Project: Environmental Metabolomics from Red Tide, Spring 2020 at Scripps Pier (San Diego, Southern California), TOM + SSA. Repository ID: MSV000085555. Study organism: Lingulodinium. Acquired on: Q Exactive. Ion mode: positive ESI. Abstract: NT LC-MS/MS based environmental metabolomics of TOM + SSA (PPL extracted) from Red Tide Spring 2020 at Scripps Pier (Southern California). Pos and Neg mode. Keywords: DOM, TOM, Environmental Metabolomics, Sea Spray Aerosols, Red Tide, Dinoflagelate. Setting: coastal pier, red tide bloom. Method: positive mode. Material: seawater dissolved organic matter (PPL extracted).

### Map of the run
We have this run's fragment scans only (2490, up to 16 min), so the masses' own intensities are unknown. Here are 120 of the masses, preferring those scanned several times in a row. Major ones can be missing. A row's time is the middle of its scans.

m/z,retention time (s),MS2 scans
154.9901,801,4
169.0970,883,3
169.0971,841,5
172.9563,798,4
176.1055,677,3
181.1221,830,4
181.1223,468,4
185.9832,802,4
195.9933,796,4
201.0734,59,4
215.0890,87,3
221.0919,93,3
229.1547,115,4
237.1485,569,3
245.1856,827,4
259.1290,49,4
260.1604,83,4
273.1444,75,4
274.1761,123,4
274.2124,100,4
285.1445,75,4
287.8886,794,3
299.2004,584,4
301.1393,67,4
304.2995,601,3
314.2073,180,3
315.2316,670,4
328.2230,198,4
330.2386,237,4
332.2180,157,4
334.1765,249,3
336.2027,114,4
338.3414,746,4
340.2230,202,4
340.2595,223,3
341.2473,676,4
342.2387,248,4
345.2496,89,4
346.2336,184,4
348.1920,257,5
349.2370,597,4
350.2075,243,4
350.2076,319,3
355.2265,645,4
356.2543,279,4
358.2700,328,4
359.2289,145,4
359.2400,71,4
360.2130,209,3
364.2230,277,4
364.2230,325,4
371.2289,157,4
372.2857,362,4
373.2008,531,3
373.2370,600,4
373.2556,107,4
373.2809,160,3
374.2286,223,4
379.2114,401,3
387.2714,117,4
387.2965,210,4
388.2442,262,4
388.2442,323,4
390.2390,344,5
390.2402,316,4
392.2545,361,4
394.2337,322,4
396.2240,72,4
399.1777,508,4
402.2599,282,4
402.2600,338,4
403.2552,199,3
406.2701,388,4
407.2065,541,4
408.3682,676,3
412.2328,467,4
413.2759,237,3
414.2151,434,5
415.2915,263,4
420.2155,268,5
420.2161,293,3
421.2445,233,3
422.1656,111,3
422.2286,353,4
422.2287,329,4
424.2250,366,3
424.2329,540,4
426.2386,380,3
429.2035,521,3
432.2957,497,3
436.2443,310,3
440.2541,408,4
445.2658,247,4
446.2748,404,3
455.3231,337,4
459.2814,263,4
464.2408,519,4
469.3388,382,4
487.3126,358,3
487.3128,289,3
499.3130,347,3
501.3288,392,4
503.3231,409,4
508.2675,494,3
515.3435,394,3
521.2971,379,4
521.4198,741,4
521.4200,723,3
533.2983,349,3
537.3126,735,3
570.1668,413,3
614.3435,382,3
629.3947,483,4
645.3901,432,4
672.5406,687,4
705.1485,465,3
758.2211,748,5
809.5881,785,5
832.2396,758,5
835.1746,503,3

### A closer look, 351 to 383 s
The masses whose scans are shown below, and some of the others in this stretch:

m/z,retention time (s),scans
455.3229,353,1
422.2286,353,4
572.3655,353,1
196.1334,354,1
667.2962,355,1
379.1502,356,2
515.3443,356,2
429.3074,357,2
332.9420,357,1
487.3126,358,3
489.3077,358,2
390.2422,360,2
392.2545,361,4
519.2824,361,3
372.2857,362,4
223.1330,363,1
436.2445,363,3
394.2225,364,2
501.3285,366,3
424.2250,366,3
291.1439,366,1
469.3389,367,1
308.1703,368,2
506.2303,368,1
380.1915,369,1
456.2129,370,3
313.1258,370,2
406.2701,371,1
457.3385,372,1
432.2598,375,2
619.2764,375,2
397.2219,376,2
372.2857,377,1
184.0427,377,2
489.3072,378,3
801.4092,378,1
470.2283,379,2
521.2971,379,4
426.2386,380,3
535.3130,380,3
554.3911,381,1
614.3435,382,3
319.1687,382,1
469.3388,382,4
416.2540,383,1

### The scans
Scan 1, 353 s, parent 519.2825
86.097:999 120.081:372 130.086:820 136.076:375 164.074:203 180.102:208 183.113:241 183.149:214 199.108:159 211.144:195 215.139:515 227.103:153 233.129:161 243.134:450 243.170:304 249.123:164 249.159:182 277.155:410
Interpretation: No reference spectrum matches. No confident formula. Fragments with one fitting formula: 136.076 C8H10NO+, 130.086 C6H12NO2+, 86.097 C5H12N+.

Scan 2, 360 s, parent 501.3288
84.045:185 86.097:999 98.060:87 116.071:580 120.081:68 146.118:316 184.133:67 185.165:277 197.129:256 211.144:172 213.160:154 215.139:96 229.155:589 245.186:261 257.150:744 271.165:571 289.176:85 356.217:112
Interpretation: C24H45N4O7+; most likely C24H44N4O7 as [M+H]+. No structure assigned. (p = 0.82).
Assigned peaks: 289.176 C13H25N2O5+; 271.165 C13H23N2O4+; 257.150 C12H21N2O4+; 245.186 C12H25N2O3+; 229.155 C11H21N2O3+; 215.139 C10H19N2O3+; 213.160 C11H21N2O2+; 211.144 C11H19N2O2+; 197.129 C10H17N2O2+; 185.165 C10H21N2O+; 184.133 C10H18NO2+; 146.118 C7H16NO2+; 116.071 C5H10NO2+; 98.060 C5H8NO+; 86.097 C5H12N+; 84.045 C4H6NO+

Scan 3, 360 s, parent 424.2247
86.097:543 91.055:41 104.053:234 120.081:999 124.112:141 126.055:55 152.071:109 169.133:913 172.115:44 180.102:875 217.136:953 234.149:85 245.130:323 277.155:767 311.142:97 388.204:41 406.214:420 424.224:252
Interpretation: C21H34N3O4S+; most likely C21H33N3O4S as [M+H]+. No structure assigned. (p = 0.98).
Assigned peaks: 424.224 C21H34N3O4S+ (precursor); 311.142 C15H23N2O3S+; 277.155 C15H21N2O3+; 245.130 C14H17N2O2+; 234.149 C14H20NO2+; 180.102 C10H14NO2+; 172.115 C9H18NS+; 169.133 C9H17N2O+; 152.071 C8H10NO2+; 126.055 C6H8NO2+; 124.112 C8H14N+; 104.053 C4H10NS+; 91.055 C7H7+; 86.097 C5H12N+

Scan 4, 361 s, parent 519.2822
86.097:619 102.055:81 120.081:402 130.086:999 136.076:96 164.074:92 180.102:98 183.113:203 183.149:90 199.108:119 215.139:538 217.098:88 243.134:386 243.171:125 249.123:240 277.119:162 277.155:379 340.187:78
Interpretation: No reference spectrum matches. No confident formula. Fragments with one fitting formula: 136.076 C8H10NO+, 130.086 C6H12NO2+, 102.055 C4H8NO2+, 86.097 C5H12N+.

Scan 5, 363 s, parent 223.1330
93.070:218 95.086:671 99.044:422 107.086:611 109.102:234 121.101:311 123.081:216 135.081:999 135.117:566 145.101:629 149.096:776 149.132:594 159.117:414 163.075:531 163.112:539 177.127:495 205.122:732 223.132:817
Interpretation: C13H19O3+; most likely C13H18O3 as [M+H]+. No structure assigned. (p = 0.76).
Assigned peaks: 223.132 C13H19O3+ (precursor); 205.122 C13H17O2+; 177.127 C12H17O+; 163.112 C11H15O+; 163.075 C10H11O2+; 159.117 C12H15+; 149.132 C11H17+; 149.096 C10H13O+; 145.101 C11H13+; 135.117 C10H15+; 135.081 C9H11O+; 123.081 C8H11O+; 121.101 C9H13+; 109.102 C8H13+; 107.086 C8H11+; 99.044 C5H7O2+; 95.086 C7H11+; 93.070 C7H9+

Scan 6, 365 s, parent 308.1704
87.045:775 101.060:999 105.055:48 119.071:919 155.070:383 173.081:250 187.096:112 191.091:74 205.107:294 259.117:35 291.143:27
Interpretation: Tentatively COC(=O)CC(C)OC(=O)CC(C)OC(=O)CC(C)O (C13H22O7, [M+NH4]+). (p = 0.51).
Assigned peaks: 205.107 C9H17O5+; 191.091 C8H15O5+; 187.096 C9H15O4+; 173.081 C8H13O4+; 155.070 C8H11O3+; 119.071 C5H11O3+; 105.055 C4H9O3+; 101.060 C5H9O2+; 87.045 C4H7O2+
Ranked candidates for C13H22O7 [M+NH4]+: COC(=O)CC(C)OC(=O)CC(C)OC(=O)CC(C)O 51%; not listed 49%

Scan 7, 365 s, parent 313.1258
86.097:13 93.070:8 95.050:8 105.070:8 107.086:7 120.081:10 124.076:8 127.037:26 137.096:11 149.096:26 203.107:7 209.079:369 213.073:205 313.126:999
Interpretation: Elutes with scan 6, and together they fit one molecule, C13H22O7, as [M+NH4]+ there and [M+Na]+ here. That would make the ion C13H22NaO7+.
Assigned peaks: 313.126 C13H22NaO7+ (precursor); 213.073 C8H14NaO5+; 209.079 C9H14NaO4+; 149.096 C10H13O+; 127.037 C4H8NaO3+
Ranked candidates for C13H22O7 [M+Na]+: COC(=O)CC(C)OC(=O)CC(C)OC(=O)CC(C)O 10%; not listed 90%

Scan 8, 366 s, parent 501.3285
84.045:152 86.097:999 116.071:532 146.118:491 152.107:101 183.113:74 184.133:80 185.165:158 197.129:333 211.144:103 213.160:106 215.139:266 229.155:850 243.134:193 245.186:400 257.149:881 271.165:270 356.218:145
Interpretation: C24H45N4O7+; most likely C24H44N4O7 as [M+H]+. No structure assigned. (p = 0.82).
Assigned peaks: 356.218 C17H30N3O5+; 271.165 C13H23N2O4+; 257.149 C12H21N2O4+; 245.186 C12H25N2O3+; 243.134 C11H19N2O4+; 229.155 C11H21N2O3+; 215.139 C10H19N2O3+; 213.160 C11H21N2O2+; 211.144 C11H19N2O2+; 197.129 C10H17N2O2+; 185.165 C10H21N2O+; 184.133 C10H18NO2+; 183.113 C9H15N2O2+; 152.107 C9H14NO+; 146.118 C7H16NO2+; 116.071 C5H10NO2+; 86.097 C5H12N+; 84.045 C4H6NO+

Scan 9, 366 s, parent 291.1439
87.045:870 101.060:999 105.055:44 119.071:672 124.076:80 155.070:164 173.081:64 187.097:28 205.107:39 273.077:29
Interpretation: Comes out with scan 6, and together they fit one molecule, C13H22O7, as [M+NH4]+ there and [M+H]+ here. So this ion is probably C13H23O7+.
Assigned peaks: 173.081 C8H13O4+; 155.070 C8H11O3+; 119.071 C5H11O3+; 105.055 C4H9O3+; 101.060 C5H9O2+; 87.045 C4H7O2+
Ranked candidates for C13H22O7 [M+H]+: COC(=O)CC(C)OC(=O)CC(C)OC(=O)CC(C)O 34%; not listed 66%

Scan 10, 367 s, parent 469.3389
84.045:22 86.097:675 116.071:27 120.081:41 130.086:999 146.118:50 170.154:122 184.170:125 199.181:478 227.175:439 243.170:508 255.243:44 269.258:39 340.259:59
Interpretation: C24H45N4O5+; most likely C24H44N4O5 as [M+H]+. No structure assigned. (p = 0.75).
Assigned peaks: 340.259 C18H34N3O3+; 255.243 C15H31N2O+; 243.170 C12H23N2O3+; 227.175 C12H23N2O2+; 199.181 C11H23N2O+; 184.170 C11H22NO+; 170.154 C10H20NO+; 146.118 C7H16NO2+; 130.086 C6H12NO2+; 86.097 C5H12N+

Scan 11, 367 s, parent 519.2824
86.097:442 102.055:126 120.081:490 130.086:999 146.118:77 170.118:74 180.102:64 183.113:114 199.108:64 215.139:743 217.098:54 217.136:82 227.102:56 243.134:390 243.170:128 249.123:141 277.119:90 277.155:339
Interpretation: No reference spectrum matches. No confident formula. Fragments with one fitting formula: 170.118 C9H16NO2+, 146.118 C7H16NO2+, 130.086 C6H12NO2+, 102.055 C4H8NO2+, 86.097 C5H12N+.

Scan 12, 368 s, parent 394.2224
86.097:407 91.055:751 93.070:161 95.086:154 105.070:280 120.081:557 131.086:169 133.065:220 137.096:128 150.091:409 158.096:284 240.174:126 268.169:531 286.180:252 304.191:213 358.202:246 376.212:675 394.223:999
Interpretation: C21H32NO6+; most likely C21H31NO6 as [M+H]+. No structure assigned. (p = 0.91).
Assigned peaks: 394.223 C21H32NO6+ (precursor); 376.212 C21H30NO5+; 358.202 C21H28NO4+; 304.191 C18H26NO3+; 286.180 C18H24NO2+; 268.169 C18H22NO+; 240.174 C17H22N+; 158.096 C11H12N+; 150.091 C9H12NO+; 137.096 C9H13O+; 133.065 C9H9O+; 131.086 C10H11+; 105.070 C8H9+; 95.086 C7H11+; 93.070 C7H9+; 91.055 C7H7+; 86.097 C5H12N+

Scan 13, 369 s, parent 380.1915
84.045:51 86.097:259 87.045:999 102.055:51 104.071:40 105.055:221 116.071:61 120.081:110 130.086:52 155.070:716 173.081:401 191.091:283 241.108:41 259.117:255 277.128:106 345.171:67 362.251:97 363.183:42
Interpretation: Ion formula C16H30NO9+; adduct and structure open. (p = 1.00). Class: Carboxylic acids and derivatives.
Assigned peaks: 277.128 C12H21O7+; 259.117 C12H19O6+; 191.091 C8H15O5+; 173.081 C8H13O4+; 155.070 C8H11O3+; 105.055 C4H9O3+; 87.045 C4H7O2+

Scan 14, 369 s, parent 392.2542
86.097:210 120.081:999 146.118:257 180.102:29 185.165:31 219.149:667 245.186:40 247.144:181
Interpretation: C21H34N3O4+; most likely C21H33N3O4 as [M+H]+. No structure assigned. (p = 0.99).
Assigned peaks: 247.144 C14H19N2O2+; 245.186 C12H25N2O3+; 219.149 C13H19N2O+; 146.118 C7H16NO2+; 86.097 C5H12N+

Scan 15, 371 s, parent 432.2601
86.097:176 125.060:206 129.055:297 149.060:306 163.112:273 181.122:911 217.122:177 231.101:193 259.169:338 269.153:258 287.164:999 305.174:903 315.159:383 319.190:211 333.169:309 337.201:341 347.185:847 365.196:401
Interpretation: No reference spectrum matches. Ranked ion formulas (unconfirmed): C21H38NO8+, score 0.12. Fragments with one fitting formula: 163.112 C11H15O+, 129.055 C6H9O3+, 125.060 C7H9O2+, 86.097 C5H12N+.

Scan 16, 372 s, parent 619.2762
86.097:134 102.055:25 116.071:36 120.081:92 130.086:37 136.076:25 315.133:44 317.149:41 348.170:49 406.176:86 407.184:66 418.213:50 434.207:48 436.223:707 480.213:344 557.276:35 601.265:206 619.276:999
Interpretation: C33H39N4O8+; most likely C33H38N4O8 as [M+H]+. No structure assigned. (p = 0.92).
Assigned peaks: 619.276 C33H39N4O8+ (precursor); 601.265 C33H37N4O7+; 557.276 C32H37N4O5+; 480.213 C26H30N3O6+; 436.223 C25H30N3O4+; 434.207 C25H28N3O4+; 418.213 C25H28N3O3+; 130.086 C6H12NO2+; 116.071 C5H10NO2+; 86.097 C5H12N+

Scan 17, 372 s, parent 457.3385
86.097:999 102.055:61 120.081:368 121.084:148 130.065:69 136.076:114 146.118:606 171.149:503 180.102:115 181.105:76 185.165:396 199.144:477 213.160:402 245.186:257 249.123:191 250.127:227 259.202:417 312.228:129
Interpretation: C23H45N4O5+; most likely C23H44N4O5 as [M+H]+. No structure assigned. (p = 0.96).
Assigned peaks: 312.228 C16H30N3O3+; 259.202 C13H27N2O3+; 249.123 C13H17N2O3+; 245.186 C12H25N2O3+; 213.160 C11H21N2O2+; 199.144 C10H19N2O2+; 185.165 C10H21N2O+; 180.102 C10H14NO2+; 171.149 C9H19N2O+; 146.118 C7H16NO2+; 136.076 C8H10NO+; 130.065 C9H8N+; 102.055 C4H8NO2+; 86.097 C5H12N+

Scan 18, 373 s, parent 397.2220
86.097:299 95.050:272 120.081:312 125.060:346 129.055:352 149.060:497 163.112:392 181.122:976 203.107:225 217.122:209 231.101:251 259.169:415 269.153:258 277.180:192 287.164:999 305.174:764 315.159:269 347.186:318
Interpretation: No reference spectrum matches. No confident formula. Fragments with one fitting formula: 163.112 C11H15O+, 129.055 C6H9O3+, 125.060 C7H9O2+, 95.050 C6H7O+, 86.097 C5H12N+.

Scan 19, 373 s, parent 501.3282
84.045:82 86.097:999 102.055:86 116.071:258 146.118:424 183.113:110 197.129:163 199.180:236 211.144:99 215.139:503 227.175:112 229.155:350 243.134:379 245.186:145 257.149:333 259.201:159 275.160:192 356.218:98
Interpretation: C24H45N4O7+; most likely C24H44N4O7 as [M+H]+. No structure assigned. (p = 0.92). Class: Polypeptides.
Assigned peaks: 356.218 C17H30N3O5+; 275.160 C12H23N2O5+; 259.201 C13H27N2O3+; 257.149 C12H21N2O4+; 245.186 C12H25N2O3+; 243.134 C11H19N2O4+; 229.155 C11H21N2O3+; 227.175 C12H23N2O2+; 215.139 C10H19N2O3+; 211.144 C11H19N2O2+; 199.180 C11H23N2O+; 197.129 C10H17N2O2+; 183.113 C9H15N2O2+; 146.118 C7H16NO2+; 116.071 C5H10NO2+; 102.055 C4H8NO2+; 86.097 C5H12N+; 84.045 C4H6NO+

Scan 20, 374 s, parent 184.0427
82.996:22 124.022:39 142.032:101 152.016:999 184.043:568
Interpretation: Likely methyl (E)-3-(2-methyl-1,3-thiazol-4-yl)prop-2-enoate, COC(=O)C=Cc1csc(C)n1 (C8H9NO2S, [M+H]+). (p = 0.77).
Assigned peaks: 184.043 C8H10NO2S+ (precursor); 152.016 C7H6NOS+; 142.032 C6H8NOS+
Ranked candidates for C8H9NO2S [M+H]+: methyl (E)-3-(2-methyl-1,3-thiazol-4-yl)prop-2-enoate, COC(=O)C=Cc1csc(C)n1 77%; not listed 23%

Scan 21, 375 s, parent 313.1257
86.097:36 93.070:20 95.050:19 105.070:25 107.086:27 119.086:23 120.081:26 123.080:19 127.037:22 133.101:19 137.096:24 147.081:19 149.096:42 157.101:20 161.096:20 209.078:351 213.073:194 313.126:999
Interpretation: Appears at about the same time as scan 6, and the two masses fit one molecule, C13H22O7, as [M+NH4]+ there and [M+Na]+ here. From this scan alone: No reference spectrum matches. No confident formula. Fragments with one fitting formula: 149.096 C10H13O+, 137.096 C9H13O+, 133.101 C10H13+, 123.080 C8H11O+, 119.086 C9H11+, 107.086 C8H11+, 105.070 C8H9+, 95.050 C6H7O+, 93.070 C7H9+, 86.097 C5H12N+.

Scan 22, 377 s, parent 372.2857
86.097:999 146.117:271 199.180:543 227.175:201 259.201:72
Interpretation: C19H38N3O4+; most likely C19H37N3O4 as [M+H]+. No structure assigned. (p = 0.99).
Assigned peaks: 259.201 C13H27N2O3+; 227.175 C12H23N2O2+; 199.180 C11H23N2O+; 146.117 C7H16NO2+; 86.097 C5H12N+

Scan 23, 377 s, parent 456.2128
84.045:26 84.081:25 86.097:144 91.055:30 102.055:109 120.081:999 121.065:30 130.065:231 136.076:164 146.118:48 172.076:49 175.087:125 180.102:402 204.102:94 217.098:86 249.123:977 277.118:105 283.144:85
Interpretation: C24H30N3O6+; most likely C24H29N3O6 as [M+H]+. No structure assigned. (p = 0.99).
Assigned peaks: 283.144 C17H19N2O2+; 277.118 C14H17N2O4+; 249.123 C13H17N2O3+; 217.098 C12H13N2O2+; 204.102 C12H14NO2+; 180.102 C10H14NO2+; 175.087 C10H11N2O+; 172.076 C11H10NO+; 146.118 C7H16NO2+; 136.076 C8H10NO+; 130.065 C9H8N+; 102.055 C4H8NO2+; 86.097 C5H12N+

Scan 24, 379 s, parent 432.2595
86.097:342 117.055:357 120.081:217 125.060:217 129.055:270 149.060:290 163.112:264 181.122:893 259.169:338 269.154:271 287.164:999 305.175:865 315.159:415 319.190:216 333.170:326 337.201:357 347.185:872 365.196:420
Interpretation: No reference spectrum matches. Ranked ion formulas (unconfirmed): C21H38NO8+, score 0.76. Assuming C21H38NO8+: assigned ions: 365.196 C20H29O6+, 347.185 C20H27O5+, 337.201 C19H29O5+, 333.170 C19H25O5+, 319.190 C19H27O4+, 315.159 C19H23O4+, 305.175 C18H25O4+, 287.164 C18H23O3+, 269.154 C18H21O2+, 181.122 C11H17O2+, 163.112 C11H15O+, 149.060 C9H9O2+, 129.055 C6H9O3+, 125.060 C7H9O2+, 117.055 C5H9O3+.

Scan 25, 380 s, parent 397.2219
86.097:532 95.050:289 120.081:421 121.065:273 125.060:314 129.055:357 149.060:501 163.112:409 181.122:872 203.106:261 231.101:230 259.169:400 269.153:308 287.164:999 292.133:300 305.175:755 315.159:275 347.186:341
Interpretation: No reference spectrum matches. No confident formula. Fragments with one fitting formula: 163.112 C11H15O+, 129.055 C6H9O3+, 125.060 C7H9O2+, 121.065 C8H9O+, 95.050 C6H7O+, 86.097 C5H12N+.

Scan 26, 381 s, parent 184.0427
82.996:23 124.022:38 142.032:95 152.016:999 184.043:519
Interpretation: Likely methyl (E)-3-(2-methyl-1,3-thiazol-4-yl)prop-2-enoate, COC(=O)C=Cc1csc(C)n1 (C8H9NO2S, [M+H]+). (p = 0.77).
Assigned peaks: 184.043 C8H10NO2S+ (precursor); 152.016 C7H6NOS+; 142.032 C6H8NOS+
Ranked candidates for C8H9NO2S [M+H]+: methyl (E)-3-(2-methyl-1,3-thiazol-4-yl)prop-2-enoate, COC(=O)C=Cc1csc(C)n1 77%; not listed 23%

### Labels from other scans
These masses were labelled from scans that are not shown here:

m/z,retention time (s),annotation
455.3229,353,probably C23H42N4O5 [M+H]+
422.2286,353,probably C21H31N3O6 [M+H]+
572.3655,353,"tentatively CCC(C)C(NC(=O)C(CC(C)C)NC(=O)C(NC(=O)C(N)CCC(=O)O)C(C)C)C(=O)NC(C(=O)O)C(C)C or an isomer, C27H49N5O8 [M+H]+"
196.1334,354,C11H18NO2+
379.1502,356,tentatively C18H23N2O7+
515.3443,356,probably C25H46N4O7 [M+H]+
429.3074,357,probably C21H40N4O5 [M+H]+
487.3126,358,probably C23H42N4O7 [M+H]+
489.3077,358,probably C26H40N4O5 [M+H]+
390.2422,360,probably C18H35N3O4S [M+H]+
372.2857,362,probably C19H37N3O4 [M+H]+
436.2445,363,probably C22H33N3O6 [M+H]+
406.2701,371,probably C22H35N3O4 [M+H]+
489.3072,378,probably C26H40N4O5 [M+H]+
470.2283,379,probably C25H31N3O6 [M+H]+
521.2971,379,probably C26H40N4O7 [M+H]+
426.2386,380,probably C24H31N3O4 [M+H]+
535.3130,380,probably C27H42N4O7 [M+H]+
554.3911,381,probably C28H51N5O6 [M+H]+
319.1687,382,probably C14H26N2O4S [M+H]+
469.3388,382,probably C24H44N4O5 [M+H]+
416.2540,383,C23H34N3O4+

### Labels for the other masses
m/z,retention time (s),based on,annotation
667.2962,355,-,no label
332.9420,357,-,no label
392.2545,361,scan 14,probably C21H33N3O4 [M+H]+
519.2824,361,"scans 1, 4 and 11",no label
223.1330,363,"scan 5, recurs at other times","probably C13H18O3 [M+H]+ (perhaps background, or a peak's tail)"
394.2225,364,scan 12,probably C21H31NO6 [M+H]+
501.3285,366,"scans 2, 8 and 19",probably C24H44N4O7 [M+H]+
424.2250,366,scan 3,probably C21H33N3O4S [M+H]+
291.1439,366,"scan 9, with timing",probably [M+H]+ of the molecule that gives 308.1703 (tentatively COC(=O)CC(C)OC(=O)CC(C)OC(=O)CC(C)O)
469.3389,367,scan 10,probably C24H44N4O5 [M+H]+
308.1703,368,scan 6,"tentatively COC(=O)CC(C)OC(=O)CC(C)OC(=O)CC(C)O, C13H22O7 [M+NH4]+"
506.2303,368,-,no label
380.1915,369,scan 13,C16H30NO9+
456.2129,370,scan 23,probably C24H29N3O6 [M+H]+
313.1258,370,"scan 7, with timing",probably [M+Na]+ of the molecule that gives 308.1703 (tentatively COC(=O)CC(C)OC(=O)CC(C)OC(=O)CC(C)O)
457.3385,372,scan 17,probably C23H44N4O5 [M+H]+
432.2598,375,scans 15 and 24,no label
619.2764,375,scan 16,probably C33H38N4O8 [M+H]+
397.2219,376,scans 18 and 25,no label
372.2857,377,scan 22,probably C19H37N3O4 [M+H]+
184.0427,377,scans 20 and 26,"likely methyl (E)-3-(2-methyl-1,3-thiazol-4-yl)prop-2-enoate, C8H9NO2S [M+H]+"
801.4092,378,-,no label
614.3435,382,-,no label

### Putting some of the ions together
- At 368 s, 3 masses probably come from one molecule, tentatively COC(=O)CC(C)OC(=O)CC(C)OC(=O)CC(C)O (C13H22O7): 308.1703 [M+NH4]+, 291.1439 [M+H]+ and 313.1258 [M+Na]+.